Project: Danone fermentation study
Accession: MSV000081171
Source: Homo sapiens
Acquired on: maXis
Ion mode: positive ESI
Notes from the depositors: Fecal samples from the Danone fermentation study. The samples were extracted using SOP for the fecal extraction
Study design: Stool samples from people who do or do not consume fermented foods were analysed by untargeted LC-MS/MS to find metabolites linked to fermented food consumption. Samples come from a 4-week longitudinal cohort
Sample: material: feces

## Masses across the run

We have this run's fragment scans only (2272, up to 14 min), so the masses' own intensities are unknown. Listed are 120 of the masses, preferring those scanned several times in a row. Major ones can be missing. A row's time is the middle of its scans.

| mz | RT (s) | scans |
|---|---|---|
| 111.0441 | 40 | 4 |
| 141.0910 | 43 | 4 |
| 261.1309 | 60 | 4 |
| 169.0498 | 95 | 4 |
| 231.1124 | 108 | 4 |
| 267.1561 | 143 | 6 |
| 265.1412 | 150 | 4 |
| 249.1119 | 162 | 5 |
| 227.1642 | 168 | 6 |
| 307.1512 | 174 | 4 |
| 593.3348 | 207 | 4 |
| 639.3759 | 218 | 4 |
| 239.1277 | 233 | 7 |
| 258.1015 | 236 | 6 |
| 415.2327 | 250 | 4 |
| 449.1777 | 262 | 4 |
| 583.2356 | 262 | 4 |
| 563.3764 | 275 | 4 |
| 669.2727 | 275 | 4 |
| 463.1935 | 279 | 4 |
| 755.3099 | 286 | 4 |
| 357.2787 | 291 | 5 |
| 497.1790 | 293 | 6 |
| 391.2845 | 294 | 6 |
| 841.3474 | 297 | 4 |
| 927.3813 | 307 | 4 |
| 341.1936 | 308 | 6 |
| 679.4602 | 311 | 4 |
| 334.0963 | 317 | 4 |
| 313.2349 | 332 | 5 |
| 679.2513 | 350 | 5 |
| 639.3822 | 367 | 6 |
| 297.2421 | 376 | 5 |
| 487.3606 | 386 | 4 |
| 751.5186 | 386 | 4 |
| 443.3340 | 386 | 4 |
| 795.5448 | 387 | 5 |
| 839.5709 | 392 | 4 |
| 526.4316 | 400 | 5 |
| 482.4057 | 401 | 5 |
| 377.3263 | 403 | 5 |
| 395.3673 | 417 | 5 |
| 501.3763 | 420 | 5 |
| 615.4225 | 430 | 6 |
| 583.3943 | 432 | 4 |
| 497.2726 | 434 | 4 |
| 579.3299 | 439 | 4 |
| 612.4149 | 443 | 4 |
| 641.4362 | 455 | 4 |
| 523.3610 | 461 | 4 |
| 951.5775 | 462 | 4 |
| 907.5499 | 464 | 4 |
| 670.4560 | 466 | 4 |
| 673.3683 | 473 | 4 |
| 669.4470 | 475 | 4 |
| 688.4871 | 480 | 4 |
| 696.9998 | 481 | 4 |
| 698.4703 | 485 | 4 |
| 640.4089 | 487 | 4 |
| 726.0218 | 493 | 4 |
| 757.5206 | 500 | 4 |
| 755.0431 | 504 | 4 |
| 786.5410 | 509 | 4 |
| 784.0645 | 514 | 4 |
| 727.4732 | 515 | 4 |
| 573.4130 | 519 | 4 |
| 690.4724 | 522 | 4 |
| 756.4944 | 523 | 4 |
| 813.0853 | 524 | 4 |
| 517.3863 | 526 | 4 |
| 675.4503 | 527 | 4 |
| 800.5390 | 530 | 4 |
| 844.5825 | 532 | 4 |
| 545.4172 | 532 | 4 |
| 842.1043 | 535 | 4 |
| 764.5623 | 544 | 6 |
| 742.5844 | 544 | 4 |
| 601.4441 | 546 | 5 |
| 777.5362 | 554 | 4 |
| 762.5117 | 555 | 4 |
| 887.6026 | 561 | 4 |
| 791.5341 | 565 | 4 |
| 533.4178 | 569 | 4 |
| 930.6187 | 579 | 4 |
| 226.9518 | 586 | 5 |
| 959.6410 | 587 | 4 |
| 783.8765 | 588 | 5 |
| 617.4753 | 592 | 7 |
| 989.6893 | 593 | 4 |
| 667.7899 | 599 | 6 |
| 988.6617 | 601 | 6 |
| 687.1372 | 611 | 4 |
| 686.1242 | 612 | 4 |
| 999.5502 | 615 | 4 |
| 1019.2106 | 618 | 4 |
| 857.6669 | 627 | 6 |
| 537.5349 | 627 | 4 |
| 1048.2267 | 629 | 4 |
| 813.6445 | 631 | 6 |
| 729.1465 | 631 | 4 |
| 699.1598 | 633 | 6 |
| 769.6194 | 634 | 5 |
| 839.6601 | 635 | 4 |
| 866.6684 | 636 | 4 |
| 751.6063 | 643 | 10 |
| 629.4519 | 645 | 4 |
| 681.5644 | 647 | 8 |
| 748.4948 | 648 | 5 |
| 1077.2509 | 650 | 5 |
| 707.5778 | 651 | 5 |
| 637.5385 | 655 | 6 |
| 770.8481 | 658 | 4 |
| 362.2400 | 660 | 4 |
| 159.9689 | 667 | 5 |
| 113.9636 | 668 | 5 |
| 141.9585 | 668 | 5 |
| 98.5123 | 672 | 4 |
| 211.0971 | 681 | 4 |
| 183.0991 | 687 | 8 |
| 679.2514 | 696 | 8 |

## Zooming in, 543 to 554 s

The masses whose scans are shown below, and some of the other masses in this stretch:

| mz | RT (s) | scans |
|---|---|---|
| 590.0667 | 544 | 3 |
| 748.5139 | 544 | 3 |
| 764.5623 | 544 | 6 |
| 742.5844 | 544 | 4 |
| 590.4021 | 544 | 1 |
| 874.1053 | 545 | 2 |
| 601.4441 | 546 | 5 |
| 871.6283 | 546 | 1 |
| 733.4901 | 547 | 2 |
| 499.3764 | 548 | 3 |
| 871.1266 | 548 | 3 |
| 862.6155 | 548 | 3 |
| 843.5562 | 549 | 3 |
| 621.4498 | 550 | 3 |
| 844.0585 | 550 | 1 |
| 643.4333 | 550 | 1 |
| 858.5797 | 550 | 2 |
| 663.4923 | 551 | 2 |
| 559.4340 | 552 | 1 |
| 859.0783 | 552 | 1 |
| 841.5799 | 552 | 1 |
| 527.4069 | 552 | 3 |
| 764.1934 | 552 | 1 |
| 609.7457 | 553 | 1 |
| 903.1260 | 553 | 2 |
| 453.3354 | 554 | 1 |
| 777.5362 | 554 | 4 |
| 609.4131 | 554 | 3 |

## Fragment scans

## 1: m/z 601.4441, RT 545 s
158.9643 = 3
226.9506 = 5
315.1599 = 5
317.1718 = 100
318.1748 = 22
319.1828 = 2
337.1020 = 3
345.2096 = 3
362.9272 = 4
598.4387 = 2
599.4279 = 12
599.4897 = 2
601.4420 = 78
Ion formula probably C37H61O6+. This scan alone may not settle the call.

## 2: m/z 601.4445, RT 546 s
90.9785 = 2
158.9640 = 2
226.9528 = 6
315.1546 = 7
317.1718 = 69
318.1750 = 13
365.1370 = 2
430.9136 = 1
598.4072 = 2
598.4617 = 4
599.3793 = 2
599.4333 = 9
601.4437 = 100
Ion formula probably C37H61O6+. This scan alone may not settle the call.

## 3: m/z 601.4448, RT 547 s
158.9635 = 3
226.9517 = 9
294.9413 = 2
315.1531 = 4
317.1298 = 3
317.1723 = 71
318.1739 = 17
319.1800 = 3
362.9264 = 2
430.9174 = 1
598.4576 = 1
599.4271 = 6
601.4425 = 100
Ion formula probably C37H61O6+. This scan alone may not settle the call.

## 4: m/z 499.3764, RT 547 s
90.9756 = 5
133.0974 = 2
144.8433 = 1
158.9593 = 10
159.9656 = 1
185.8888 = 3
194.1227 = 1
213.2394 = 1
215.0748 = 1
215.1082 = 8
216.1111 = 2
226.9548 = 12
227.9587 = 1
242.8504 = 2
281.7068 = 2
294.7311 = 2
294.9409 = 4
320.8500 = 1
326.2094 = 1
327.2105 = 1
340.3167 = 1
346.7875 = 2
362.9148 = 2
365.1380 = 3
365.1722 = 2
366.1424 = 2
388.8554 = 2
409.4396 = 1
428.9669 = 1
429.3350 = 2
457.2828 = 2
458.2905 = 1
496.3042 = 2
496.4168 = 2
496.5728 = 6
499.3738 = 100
Ion formula probably C30H52NaO4+. This scan alone may not settle the call.

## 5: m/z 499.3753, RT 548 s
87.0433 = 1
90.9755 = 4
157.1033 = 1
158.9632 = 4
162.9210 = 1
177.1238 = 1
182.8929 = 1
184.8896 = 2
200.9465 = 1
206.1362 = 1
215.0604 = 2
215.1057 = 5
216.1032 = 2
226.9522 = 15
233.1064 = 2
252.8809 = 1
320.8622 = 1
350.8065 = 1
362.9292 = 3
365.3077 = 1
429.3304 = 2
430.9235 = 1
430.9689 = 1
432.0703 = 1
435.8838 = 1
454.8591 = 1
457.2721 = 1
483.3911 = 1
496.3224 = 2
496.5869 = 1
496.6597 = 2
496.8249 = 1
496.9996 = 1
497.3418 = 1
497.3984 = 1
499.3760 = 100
Ion formula probably C30H52NaO4+. This scan alone may not settle the call.

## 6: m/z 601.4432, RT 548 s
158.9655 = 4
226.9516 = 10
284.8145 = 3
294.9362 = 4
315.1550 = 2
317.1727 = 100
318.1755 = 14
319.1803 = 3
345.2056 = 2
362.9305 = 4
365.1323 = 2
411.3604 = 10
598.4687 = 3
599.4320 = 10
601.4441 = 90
Ion formula probably C37H61O6+. This scan alone may not settle the call. (p = 0.76)

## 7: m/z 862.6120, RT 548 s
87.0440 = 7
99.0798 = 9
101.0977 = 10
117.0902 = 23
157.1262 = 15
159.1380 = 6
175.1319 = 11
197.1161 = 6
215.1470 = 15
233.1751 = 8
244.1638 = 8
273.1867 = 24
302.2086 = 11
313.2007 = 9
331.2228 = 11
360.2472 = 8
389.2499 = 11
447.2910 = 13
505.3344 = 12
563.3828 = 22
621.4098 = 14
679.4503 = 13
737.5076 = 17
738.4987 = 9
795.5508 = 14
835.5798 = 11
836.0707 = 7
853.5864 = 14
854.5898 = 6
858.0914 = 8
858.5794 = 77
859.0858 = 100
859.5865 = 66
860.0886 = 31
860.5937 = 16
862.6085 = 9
By mass alone: 159.1380 C9H19O2+, 87.0440 C4H7O2+.

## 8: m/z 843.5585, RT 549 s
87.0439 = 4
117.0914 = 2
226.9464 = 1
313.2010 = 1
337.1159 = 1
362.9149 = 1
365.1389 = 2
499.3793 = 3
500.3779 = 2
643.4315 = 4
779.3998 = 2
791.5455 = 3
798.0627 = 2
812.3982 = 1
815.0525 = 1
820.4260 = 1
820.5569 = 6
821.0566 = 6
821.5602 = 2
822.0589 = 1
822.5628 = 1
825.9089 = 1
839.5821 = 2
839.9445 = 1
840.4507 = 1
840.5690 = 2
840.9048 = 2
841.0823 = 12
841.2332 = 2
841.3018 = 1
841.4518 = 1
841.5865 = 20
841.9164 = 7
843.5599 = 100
By mass alone: 117.0914 C6H13O2+, 87.0439 C4H7O2+.

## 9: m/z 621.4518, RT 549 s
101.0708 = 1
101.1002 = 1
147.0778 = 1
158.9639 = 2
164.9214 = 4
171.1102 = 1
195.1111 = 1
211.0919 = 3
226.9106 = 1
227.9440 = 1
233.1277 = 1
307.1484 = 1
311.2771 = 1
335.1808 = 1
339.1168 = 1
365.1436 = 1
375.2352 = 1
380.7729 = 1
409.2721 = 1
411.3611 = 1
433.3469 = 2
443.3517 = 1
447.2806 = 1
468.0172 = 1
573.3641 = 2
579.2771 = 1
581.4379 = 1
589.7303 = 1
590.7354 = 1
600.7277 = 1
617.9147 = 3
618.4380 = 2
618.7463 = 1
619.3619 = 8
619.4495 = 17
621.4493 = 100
Ion formula probably C38H62NaO5+. Another ion of the same compound would help confirm this.

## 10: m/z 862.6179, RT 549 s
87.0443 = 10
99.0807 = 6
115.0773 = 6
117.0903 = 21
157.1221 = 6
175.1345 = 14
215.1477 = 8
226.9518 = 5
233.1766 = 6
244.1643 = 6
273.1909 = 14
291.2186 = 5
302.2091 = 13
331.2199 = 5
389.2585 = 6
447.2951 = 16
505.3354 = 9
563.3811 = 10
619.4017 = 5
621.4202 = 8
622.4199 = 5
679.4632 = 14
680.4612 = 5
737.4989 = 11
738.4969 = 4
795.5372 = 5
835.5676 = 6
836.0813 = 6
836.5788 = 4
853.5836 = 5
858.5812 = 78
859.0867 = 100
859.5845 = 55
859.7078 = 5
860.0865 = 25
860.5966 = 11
By mass alone: 99.0807 C6H11O+, 87.0443 C4H7O2+.

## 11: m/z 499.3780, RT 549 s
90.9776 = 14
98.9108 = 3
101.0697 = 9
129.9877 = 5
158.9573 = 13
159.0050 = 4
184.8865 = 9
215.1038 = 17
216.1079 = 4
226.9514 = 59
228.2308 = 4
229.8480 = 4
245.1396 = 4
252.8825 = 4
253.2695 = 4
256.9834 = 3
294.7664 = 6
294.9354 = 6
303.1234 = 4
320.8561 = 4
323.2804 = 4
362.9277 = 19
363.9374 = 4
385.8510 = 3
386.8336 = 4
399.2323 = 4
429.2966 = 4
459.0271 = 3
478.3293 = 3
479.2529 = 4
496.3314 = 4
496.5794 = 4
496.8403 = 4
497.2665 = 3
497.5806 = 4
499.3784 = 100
Ion formula probably C30H52NaO4+. This scan alone may not settle the call.

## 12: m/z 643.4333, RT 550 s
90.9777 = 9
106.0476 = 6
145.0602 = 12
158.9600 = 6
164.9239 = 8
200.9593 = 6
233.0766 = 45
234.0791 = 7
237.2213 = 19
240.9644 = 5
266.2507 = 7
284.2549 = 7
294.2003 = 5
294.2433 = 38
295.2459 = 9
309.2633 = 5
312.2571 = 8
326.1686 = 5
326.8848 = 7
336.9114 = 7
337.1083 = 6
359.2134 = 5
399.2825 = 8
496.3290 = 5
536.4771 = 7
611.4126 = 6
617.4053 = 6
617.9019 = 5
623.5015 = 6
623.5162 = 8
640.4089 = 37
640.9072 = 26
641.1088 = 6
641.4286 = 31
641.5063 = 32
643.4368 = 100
By mass alone: 145.0602 C5H9N2O3+.

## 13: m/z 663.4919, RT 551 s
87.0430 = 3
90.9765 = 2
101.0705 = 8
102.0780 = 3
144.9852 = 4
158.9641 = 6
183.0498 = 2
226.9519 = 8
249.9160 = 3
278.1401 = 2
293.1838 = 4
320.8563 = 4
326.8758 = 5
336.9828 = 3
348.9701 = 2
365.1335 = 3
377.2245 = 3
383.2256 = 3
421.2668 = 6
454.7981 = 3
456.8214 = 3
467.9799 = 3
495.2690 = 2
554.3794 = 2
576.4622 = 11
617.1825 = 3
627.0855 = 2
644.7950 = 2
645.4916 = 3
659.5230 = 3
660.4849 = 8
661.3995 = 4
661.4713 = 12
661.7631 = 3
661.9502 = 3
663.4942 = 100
Ion formula probably C36H68N2NaO7+. This scan alone may not settle the call.

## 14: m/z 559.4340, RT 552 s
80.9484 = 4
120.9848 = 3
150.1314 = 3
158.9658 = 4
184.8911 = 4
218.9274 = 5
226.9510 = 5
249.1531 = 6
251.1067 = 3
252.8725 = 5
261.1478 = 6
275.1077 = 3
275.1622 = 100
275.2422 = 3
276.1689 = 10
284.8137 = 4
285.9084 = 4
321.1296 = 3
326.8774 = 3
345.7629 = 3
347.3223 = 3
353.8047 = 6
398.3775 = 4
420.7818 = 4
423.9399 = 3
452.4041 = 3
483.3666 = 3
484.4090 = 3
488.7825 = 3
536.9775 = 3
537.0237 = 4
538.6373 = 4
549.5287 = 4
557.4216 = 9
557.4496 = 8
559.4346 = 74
Ion formula probably C35H59O5+. (p = 0.57)

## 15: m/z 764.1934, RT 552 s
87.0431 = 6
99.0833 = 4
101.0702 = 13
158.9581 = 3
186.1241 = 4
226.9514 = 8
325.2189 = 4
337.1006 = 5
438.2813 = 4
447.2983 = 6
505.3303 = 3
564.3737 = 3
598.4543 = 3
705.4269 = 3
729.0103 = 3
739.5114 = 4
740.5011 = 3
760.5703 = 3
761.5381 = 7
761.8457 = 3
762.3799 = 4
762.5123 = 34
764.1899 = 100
By mass alone: 101.0702 C4H9N2O+, 87.0431 C4H7O2+.

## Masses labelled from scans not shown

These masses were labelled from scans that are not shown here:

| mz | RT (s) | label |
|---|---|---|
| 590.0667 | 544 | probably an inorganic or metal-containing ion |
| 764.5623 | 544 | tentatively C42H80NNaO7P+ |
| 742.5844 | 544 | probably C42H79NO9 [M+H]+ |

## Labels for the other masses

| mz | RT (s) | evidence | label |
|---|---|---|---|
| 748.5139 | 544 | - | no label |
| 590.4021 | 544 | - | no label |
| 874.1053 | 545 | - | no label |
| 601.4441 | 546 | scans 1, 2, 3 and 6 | tentatively C37H61O6+ |
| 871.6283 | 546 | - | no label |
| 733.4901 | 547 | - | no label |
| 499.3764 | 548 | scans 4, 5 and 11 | tentatively C30H52NaO4+ |
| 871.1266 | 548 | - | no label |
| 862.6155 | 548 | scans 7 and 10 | no label |
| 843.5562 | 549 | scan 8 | no label |
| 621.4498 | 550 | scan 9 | tentatively C38H62NaO5+ |
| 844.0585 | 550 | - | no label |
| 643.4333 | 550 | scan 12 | no label |
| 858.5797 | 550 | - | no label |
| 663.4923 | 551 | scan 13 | tentatively C36H68N2NaO7+ |
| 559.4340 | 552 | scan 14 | tentatively C35H59O5+ |
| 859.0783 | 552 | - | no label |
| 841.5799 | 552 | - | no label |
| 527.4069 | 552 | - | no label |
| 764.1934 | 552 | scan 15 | no label |
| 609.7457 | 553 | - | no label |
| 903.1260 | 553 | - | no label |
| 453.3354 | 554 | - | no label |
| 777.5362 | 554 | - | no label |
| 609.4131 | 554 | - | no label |